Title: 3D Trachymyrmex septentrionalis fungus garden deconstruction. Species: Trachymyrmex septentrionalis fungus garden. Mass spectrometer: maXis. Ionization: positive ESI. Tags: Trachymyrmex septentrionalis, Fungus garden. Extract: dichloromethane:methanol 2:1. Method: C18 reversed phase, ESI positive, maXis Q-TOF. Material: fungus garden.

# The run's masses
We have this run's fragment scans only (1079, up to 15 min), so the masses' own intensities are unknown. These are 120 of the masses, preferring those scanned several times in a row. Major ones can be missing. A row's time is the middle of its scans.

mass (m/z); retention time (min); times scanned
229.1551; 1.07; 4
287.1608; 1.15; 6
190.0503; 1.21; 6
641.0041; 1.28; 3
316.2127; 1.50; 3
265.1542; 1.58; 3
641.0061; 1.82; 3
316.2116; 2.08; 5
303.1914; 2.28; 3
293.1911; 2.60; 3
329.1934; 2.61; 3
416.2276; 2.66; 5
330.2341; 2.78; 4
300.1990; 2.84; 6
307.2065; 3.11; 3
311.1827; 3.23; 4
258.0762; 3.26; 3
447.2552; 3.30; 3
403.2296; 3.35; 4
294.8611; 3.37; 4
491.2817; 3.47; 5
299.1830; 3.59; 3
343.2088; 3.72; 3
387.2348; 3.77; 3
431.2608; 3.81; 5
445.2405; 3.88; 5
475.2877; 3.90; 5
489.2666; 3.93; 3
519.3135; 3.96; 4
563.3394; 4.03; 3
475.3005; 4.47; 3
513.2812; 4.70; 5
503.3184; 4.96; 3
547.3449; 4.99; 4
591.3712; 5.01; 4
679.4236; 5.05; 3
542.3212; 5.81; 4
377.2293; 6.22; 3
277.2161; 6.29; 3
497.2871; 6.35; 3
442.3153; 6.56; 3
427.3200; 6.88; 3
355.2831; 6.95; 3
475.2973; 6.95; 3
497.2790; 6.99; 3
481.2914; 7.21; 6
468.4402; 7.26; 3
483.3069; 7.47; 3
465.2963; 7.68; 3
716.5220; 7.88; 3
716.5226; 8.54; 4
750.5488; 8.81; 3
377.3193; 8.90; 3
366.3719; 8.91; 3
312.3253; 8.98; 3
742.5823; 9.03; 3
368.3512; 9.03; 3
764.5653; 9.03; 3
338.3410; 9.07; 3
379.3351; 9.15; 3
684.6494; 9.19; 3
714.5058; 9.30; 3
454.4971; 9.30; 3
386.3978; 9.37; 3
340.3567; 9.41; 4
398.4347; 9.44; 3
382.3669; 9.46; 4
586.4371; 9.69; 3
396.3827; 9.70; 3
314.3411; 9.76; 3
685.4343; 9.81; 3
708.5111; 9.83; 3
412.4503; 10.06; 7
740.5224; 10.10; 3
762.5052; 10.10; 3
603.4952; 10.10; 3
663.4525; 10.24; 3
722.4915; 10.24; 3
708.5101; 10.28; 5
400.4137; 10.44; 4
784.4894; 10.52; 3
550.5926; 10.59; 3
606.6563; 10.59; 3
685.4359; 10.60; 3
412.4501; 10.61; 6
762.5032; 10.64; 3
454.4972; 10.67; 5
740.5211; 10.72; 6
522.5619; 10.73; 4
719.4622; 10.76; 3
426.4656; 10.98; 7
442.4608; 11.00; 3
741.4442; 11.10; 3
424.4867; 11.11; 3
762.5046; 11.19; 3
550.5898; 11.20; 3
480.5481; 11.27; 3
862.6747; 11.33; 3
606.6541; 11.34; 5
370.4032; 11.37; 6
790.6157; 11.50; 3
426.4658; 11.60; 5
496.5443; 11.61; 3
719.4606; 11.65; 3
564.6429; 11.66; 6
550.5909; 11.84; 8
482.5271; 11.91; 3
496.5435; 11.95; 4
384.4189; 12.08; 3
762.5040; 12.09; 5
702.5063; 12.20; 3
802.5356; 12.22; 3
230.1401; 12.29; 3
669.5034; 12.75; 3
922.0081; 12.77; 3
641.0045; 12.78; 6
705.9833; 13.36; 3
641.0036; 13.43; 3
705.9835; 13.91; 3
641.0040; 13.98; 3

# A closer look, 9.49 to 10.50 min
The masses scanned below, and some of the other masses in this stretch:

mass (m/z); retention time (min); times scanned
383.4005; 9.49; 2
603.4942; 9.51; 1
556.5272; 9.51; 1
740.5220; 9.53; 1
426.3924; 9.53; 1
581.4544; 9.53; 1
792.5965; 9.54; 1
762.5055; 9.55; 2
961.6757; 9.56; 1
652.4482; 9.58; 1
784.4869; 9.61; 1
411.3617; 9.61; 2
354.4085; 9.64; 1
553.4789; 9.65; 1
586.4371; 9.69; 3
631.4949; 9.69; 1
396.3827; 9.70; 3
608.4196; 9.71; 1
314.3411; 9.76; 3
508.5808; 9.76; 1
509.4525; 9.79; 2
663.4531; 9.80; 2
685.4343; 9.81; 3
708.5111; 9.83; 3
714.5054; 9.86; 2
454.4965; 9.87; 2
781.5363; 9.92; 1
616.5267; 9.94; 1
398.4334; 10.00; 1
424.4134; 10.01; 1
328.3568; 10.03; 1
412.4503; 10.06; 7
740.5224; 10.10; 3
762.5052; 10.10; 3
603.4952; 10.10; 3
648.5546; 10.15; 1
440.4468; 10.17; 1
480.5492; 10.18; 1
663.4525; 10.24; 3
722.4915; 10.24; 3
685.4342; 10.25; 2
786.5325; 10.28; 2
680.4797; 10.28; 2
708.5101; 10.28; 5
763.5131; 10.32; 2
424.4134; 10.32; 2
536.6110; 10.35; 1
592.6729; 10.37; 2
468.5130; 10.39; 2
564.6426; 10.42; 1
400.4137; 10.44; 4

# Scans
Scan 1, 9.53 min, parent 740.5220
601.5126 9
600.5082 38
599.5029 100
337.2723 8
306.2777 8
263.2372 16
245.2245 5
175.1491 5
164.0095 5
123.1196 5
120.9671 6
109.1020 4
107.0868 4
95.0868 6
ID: Fragments are those of a phosphatidylethanolamine. Mass fits PE 36:4, C41H74NO8P, as [M+H]+. Sum composition; the individual chains are not resolved.
Fragment ions:
95.0868 C7H11+
109.1020 C8H13+
175.1491 C13H19+
263.2372 C18H31O+
599.5029 C39H67O4+ (loss of C2H8NO4P)

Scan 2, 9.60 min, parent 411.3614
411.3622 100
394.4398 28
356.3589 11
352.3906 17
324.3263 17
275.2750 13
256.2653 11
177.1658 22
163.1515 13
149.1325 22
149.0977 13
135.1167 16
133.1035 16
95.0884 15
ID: Best ion formula, uncertain: C29H47O+.

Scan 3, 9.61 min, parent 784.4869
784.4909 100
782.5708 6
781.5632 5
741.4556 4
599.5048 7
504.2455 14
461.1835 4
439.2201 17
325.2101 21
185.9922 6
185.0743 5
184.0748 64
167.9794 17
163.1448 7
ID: Comes out with scan 1, and together they fit one molecule, C41H74NO8P, as [M+H]+ there and [M+2Na-H]+ here. From this scan alone: Precursor ion composition C45H71NO8P+; no structure assigned.
Fragment ions:
184.0748 C5H15NO4P+
599.5048 C39H67O4+ (loss of C6H4NO4P)
741.4556 C43H66O8P+ (loss of C2H5N)
784.4909 C45H71NO8P+ (precursor)

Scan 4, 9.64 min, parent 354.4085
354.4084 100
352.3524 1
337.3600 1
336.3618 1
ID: Composition C24H52N+; not identified further. A better scan would help confirm this.

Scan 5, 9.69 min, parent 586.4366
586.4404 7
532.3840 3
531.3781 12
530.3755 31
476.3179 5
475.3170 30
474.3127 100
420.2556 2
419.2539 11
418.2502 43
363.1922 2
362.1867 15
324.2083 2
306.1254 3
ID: C36H61NO3P+; most likely C36H60NO3P as [M+H]+. No structure assigned. Estimated probability 0.83.
Ranked candidates for C36H60NO3P [M+H]+:
CCCCN(CCCC)P(=O)(Oc1ccc(C(C)(C)C)cc1C(C)(C)C)Oc1ccc(C(C)(C)C)cc1C(C)(C)C (in silico), p=0.11
CC(C)(C)c1cc(C(C)(C)C)c(OP(N)(=O)Oc2c(C(C)(C)C)cc(C(C)(C)C)cc2C(C)(C)C)c(C(C)(C)C)c1 (in silico), p=0.03
none of these, p=0.86
Fragment ions:
362.1867 C20H29NO3P+
418.2502 C24H37NO3P+ (loss of C12H24)
474.3127 C28H45NO3P+ (loss of C8H16)
530.3755 C32H53NO3P+ (loss of C4H8)
586.4404 C36H61NO3P+ (precursor)

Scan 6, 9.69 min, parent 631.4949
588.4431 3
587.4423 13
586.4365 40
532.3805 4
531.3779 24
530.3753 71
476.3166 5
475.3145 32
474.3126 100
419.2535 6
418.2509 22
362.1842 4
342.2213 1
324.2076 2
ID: Best ion formula, uncertain: C37H68NaO6+. A better scan would help confirm this. Much of the strong signal is not assigned to this ion.

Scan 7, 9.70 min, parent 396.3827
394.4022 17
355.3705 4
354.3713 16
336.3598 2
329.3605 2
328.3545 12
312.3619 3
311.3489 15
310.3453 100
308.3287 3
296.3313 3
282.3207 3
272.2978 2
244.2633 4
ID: Best ion formula, uncertain: C25H50NO2+. A better scan would help confirm this.

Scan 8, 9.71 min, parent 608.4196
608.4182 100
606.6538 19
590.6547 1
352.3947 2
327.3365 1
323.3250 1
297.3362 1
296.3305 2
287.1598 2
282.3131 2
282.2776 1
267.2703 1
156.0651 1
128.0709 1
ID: Elutes with scan 5, and together they fit one molecule, C36H60NO3P, as [M+H]+ there and [M+Na]+ here. The ion is then C36H60NNaO3P+.

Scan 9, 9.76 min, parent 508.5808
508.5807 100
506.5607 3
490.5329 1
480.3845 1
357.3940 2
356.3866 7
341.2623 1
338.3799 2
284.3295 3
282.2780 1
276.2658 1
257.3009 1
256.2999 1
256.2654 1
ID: Best ion formula, uncertain: C35H74N+. A better scan would help confirm this.

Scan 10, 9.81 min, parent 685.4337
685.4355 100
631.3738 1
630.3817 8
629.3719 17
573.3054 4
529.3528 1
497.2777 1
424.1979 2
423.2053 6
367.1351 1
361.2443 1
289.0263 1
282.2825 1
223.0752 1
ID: [M+Na]+ of C42H63O4P, probably Tris(2,4-di-tert-butylphenyl)phosphate, CC(C)(C)c1ccc(OP(=O)(Oc2ccc(C(C)(C)C)cc2C(C)(C)C)Oc2ccc(C(C)(C)C)cc2C(C)(C)C)c(C(C)(C)C)c1. Another ion of the same compound would help confirm this. Estimated probability 0.70.
Fragment ions:
423.2053 C24H33NaO3P+
497.2777 C28H43NaO4P+ (loss of C14H20)
629.3719 C38H55NaO4P+ (loss of C4H8)
630.3817 C38H56NaO4P+•
685.4355 C42H63NaO4P+ (precursor)

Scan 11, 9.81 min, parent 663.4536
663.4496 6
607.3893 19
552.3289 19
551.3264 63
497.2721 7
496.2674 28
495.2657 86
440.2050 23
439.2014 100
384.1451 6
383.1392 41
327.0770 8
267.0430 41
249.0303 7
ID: Elutes with scan 10, and together they fit one molecule, C42H63O4P, as [M+Na]+ there and [M+H]+ here. So this ion is probably C42H64O4P+.

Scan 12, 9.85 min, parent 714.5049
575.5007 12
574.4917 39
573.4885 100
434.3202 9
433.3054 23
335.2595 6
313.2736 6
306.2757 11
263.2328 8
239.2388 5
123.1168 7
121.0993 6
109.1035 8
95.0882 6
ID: Fragments are those of a phosphatidylethanolamine. Mass fits PE 34:3, C39H72NO8P, as [M+H]+.
Fragment ions:
123.1168 C9H15+
239.2388 C16H31O+
313.2736 C19H37O3+
335.2595 C21H35O3+
573.4885 C37H65O4+ (loss of C2H8NO4P)

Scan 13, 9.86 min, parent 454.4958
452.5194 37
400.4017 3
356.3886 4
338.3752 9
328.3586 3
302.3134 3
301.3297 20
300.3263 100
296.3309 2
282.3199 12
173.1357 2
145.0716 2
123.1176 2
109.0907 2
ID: Best ion formula, uncertain: C30H64NO+. Estimated probability 0.81.
Fragment ions:
300.3263 C19H42NO+ (loss of C11H22)

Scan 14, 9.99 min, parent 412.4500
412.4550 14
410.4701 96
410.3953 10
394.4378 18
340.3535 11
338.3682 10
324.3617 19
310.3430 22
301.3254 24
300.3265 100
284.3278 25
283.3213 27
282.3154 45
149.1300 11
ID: Best ion formula, uncertain: C27H58NO+. A better scan would help confirm this.

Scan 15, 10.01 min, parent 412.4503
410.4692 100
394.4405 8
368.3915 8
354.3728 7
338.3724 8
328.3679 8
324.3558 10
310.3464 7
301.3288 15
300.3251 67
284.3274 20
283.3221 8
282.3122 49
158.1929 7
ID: Best ion formula, uncertain: C27H58NO+. A better scan would help confirm this. Much of the strong signal is not assigned to this ion.

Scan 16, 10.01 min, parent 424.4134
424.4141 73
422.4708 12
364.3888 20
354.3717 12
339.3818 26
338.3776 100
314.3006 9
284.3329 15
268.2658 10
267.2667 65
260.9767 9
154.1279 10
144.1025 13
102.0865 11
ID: Best ion formula, uncertain: C27H54NO2+.

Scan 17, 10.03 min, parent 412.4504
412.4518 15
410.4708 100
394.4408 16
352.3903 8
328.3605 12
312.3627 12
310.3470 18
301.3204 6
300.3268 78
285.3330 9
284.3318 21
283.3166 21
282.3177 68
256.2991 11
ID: Best ion formula, uncertain: C27H58NO+. Estimated probability 0.74.
Fragment ions:
256.2991 C17H38N+ (loss of C10H20O)
282.3177 C19H40N+ (loss of C8H18O)
284.3318 C19H42N+ (loss of C8H16O)
300.3268 C19H42NO+ (loss of C8H16)
310.3470 C21H44N+ (loss of C6H14O)
312.3627 C21H46N+ (loss of C6H12O)
328.3605 C21H46NO+ (loss of C6H12)
394.4408 C27H56N+ (loss of H2O)
412.4518 C27H58NO+ (precursor)

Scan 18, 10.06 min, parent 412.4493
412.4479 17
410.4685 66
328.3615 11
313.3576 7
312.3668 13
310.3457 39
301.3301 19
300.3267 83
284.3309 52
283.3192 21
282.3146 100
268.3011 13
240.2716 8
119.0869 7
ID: Best ion formula, uncertain: C27H58NO+. A better scan would help confirm this. Estimated probability 0.74.
Fragment ions:
268.3011 C18H38N+ (loss of C9H20O)
282.3146 C19H40N+ (loss of C8H18O)
284.3309 C19H42N+ (loss of C8H16O)
300.3267 C19H42NO+ (loss of C8H16)
412.4479 C27H58NO+ (precursor)

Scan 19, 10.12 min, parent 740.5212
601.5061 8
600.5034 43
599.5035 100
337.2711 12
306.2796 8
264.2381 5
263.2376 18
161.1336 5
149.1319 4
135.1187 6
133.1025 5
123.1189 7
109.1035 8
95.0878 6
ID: [M+H]+ of PE 36:4, C41H74NO8P (rule-based lipid annotation).
Fragment ions:
133.1025 C10H13+
149.1319 C11H17+
161.1336 C12H17+
263.2376 C18H31O+
306.2796 C20H36NO+
599.5035 C39H67O4+ (loss of C2H8NO4P)
600.5034 C38H66NO4+ (loss of C3H9O4P)

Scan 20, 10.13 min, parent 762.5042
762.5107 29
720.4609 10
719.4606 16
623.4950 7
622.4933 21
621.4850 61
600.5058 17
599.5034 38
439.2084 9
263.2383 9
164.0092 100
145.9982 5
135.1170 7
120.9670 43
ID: Appears at about the same time as scan 19, and the two masses fit one molecule, C41H74NO8P, as [M+H]+ there and [M+Na]+ here. The ion is then C41H74NNaO8P+.
Fragment ions:
135.1170 C10H15+
145.9982 C2H6NNaO3P+
164.0092 C2H8NNaO4P+
263.2383 C18H31O+
621.4850 C39H66NaO4+ (loss of C2H8NO4P)
622.4933 C35H70NNaO4P+ (loss of C6H4O4)
719.4606 C39H69NaO8P+ (loss of C2H5N)
720.4609 C38H68NNaO8P+ (loss of C3H6)
762.5107 C41H74NNaO8P+ (precursor)

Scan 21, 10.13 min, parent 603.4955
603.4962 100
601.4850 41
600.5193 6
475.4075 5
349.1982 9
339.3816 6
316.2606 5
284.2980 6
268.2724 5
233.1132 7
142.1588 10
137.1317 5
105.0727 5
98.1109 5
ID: Best ion formula, uncertain: C38H67O5+. A better scan would help confirm this.

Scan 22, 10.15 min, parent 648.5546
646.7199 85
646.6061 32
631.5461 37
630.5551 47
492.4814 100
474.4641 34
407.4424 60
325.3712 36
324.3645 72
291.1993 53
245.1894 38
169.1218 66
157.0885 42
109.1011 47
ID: Best ion formula, uncertain: C40H74NO5+. Estimated probability 0.80.
Fragment ions:
109.1011 C8H13+
157.0885 C11H11N+•
169.1218 C10H17O2+
245.1894 C17H25O+
291.1993 C21H25N+•
324.3645 C22H46N+
492.4814 C32H62NO2+ (loss of C8H12O3)

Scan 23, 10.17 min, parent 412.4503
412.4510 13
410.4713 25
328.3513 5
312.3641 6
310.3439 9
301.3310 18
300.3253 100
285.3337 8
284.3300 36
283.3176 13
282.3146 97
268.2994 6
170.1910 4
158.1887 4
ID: Best ion formula, uncertain: C27H58NO+. A better scan would help confirm this. Estimated probability 0.71.
Fragment ions:
170.1910 C11H24N+
268.2994 C18H38N+ (loss of C9H20O)
282.3146 C19H40N+ (loss of C8H18O)
300.3253 C19H42NO+ (loss of C8H16)
312.3641 C21H46N+ (loss of C6H12O)
412.4510 C27H58NO+ (precursor)

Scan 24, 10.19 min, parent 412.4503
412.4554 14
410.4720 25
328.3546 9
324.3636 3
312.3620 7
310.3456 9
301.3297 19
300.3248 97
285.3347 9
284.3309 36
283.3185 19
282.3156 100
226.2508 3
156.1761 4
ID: Composition C27H58NO+; not identified further. A better scan would help confirm this.

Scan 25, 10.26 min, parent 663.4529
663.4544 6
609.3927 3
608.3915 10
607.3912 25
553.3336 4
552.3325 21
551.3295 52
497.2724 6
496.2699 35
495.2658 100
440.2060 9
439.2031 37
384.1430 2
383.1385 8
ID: C42H63O4P, seen as [M+H]+. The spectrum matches Tris(2,4-di-tert-butylphenyl)phosphate, CC(C)(C)c1ccc(OP(=O)(Oc2ccc(C(C)(C)C)cc2C(C)(C)C)Oc2ccc(C(C)(C)C)cc2C(C)(C)C)c(C(C)(C)C)c1 (MSI level 2).
Fragment ions:
439.2031 C26H32O4P+
495.2658 C30H40O4P+ (loss of C12H24)
551.3295 C34H48O4P+ (loss of C8H16)
607.3912 C38H56O4P+ (loss of C4H8)
663.4544 C42H64O4P+ (precursor)

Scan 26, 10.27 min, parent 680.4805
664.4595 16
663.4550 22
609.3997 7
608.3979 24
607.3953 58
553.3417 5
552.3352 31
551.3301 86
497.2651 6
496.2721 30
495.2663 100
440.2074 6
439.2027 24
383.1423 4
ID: Appears at about the same time as scan 25, and the two masses fit one molecule, C42H63O4P, as [M+H]+ there and [M+NH4]+ here. [M+NH4]+ of C42H63O4P, probably Tris(2,4-di-tert-butylphenyl)phosphate, CC(C)(C)c1ccc(OP(=O)(Oc2ccc(C(C)(C)C)cc2C(C)(C)C)Oc2ccc(C(C)(C)C)cc2C(C)(C)C)c(C(C)(C)C)c1. Estimated probability 0.80.
Ranked candidates for C42H63O4P [M+NH4]+:
Tris(2,4-di-tert-butylphenyl)phosphate, CC(C)(C)c1ccc(OP(=O)(Oc2ccc(C(C)(C)C)cc2C(C)(C)C)Oc2ccc(C(C)(C)C)cc2C(C)(C)C)c(C(C)(C)C)c1, p=0.80
none of these, p=0.20
Fragment ions:
439.2027 C26H32O4P+
495.2663 C30H40O4P+ (loss of C12H27N)
551.3301 C34H48O4P+ (loss of C8H19N)
607.3953 C38H56O4P+ (loss of C4H11N)
663.4550 C42H64O4P+ (loss of NH3)
664.4595 C42H65O4P+•

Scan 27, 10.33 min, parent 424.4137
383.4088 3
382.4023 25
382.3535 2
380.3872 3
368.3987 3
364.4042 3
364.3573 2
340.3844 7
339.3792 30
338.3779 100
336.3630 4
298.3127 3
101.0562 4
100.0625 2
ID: Composition C27H54NO2+; not identified further. A better scan would help confirm this. Estimated probability 0.96.
Fragment ions:
338.3779 C23H48N+ (loss of C4H6O2)

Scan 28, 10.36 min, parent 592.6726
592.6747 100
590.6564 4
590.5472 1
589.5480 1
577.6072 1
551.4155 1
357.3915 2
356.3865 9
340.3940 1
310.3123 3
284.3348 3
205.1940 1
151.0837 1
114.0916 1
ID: Best ion formula, uncertain: C41H86N+. A better scan would help confirm this.

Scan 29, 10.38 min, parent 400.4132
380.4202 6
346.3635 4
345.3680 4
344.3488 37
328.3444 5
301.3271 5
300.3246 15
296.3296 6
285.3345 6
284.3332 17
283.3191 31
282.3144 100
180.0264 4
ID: Best ion formula, uncertain: C25H54NO2+. A better scan would help confirm this.

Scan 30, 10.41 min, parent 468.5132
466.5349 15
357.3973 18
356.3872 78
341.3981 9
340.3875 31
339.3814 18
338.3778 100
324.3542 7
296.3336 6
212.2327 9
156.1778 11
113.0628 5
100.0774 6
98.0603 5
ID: Best ion formula, uncertain: C31H66NO+.

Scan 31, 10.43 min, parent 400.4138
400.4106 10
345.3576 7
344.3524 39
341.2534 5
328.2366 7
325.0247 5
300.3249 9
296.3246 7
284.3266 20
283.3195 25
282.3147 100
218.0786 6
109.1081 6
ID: Best ion formula, uncertain: C25H54NO2+. A better scan would help confirm this. Estimated probability 0.78.
Fragment ions:
282.3147 C19H40N+ (loss of C6H14O2)
344.3524 C21H46NO2+ (loss of C4H8)

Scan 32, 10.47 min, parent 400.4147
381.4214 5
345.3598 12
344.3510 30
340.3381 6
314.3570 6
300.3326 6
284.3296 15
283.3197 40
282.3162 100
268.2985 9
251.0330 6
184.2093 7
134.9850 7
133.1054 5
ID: Composition C25H54NO2+; not identified further. A better scan would help confirm this. Estimated probability 0.91.
Ranked candidates for C25H50O2 [M+NH4]+:
Pentacosanoic acid, CCCCCCCCCCCCCCCCCCCCCCCCC(=O)O, p=0.13
Methyl tetracosanoate, CCCCCCCCCCCCCCCCCCCCCCCC(=O)OC, p=0.04
Stearyl heptanoate, CCCCCCCCCCCCCCCCCCOC(=O)CCCCCC, p=0.03
none of these, p=0.80
Fragment ions:
282.3162 C19H40N+ (loss of C6H14O2)

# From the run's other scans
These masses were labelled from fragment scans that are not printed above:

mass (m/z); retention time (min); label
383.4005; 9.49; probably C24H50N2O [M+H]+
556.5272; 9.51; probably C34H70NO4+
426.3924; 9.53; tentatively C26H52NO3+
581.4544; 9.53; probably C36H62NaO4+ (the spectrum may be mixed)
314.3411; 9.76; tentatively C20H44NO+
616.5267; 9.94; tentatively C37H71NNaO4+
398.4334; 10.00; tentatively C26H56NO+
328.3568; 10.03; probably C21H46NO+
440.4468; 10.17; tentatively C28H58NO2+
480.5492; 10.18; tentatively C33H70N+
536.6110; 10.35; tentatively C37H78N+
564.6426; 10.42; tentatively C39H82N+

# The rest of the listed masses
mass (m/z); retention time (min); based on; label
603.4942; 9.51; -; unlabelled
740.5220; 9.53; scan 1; PE 36:4, C41H74NO8P [M+H]+
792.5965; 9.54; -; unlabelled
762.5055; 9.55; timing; probably [M+Na]+ of the molecule that gives 740.5220 (PE 36:4)
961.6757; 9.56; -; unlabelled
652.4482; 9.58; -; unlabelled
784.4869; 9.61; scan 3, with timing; C45H71NO8P+, though it may just be [M+2Na-H]+ of the molecule that gives 740.5220 (PE 36:4)
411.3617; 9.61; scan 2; tentatively C29H47O+
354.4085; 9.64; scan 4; probably C24H52N+
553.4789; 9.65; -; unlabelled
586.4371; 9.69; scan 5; probably C36H60NO3P [M+H]+
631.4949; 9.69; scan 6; tentatively C37H68NaO6+ (the spectrum may be mixed)
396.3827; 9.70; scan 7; tentatively C25H50NO2+
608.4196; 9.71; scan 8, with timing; probably [M+Na]+ of the molecule that gives 586.4371 (C36H60NO3P)
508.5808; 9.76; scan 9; tentatively C35H74N+
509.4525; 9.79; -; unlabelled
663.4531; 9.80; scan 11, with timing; probably [M+H]+ of the molecule that gives 685.4343 (likely Tris(2,4-di-tert-butylphenyl)phosphate), usually a lab contaminant
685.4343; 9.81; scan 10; likely Tris(2,4-di-tert-butylphenyl)phosphate, C42H63O4P [M+Na]+, usually a lab contaminant
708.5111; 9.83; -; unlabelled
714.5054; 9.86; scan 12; PE 34:3, C39H72NO8P [M+H]+
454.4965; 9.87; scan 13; tentatively C30H64NO+
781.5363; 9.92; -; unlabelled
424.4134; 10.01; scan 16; tentatively C27H54NO2+
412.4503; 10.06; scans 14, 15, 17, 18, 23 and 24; tentatively C27H58NO+
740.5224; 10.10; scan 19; PE 36:4, C41H74NO8P [M+H]+
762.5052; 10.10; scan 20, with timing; probably [M+Na]+ of the molecule that gives 740.5224 (PE 36:4)
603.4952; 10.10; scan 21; tentatively C38H67O5+
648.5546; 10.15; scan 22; tentatively C40H74NO5+
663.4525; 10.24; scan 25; putatively Tris(2,4-di-tert-butylphenyl)phosphate, C42H63O4P [M+H]+, usually a lab contaminant
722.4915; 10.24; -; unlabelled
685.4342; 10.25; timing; probably [M+Na]+ of the molecule that gives 663.4525 (putatively Tris(2,4-di-tert-butylphenyl)phosphate), usually a lab contaminant
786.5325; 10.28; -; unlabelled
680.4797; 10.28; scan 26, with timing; probably [M+NH4]+ of the molecule that gives 663.4525 (putatively Tris(2,4-di-tert-butylphenyl)phosphate), usually a lab contaminant
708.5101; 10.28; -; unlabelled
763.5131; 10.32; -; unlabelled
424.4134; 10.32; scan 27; probably C27H54NO2+
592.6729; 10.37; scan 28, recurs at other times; tentatively C41H86N+ (perhaps background, or a peak's tail)
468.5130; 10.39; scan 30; tentatively C31H66NO+
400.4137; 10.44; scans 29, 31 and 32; tentatively C25H54NO2+

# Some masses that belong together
- At 9.53 min, 2 masses probably come from one molecule, PE 36:4 (C41H74NO8P): 740.5220 [M+H]+ and 762.5055 [M+Na]+.
- At 9.69 min, 2 masses probably come from one molecule, C36H60NO3P: 586.4371 [M+H]+ and 608.4196 [M+Na]+.
- At 9.81 min, 2 masses probably come from one molecule, likely Tris(2,4-di-tert-butylphenyl)phosphate (C42H63O4P), usually a lab contaminant: 685.4343 [M+Na]+ and 663.4531 [M+H]+.
- At 10.10 min, 2 masses probably come from one molecule, PE 36:4 (C41H74NO8P): 740.5224 [M+H]+ and 762.5052 [M+Na]+.
- At 10.24 min, 3 masses probably come from one molecule, putatively Tris(2,4-di-tert-butylphenyl)phosphate (C42H63O4P), usually a lab contaminant: 663.4525 [M+H]+, 685.4342 [M+Na]+ and 680.4797 [M+NH4]+.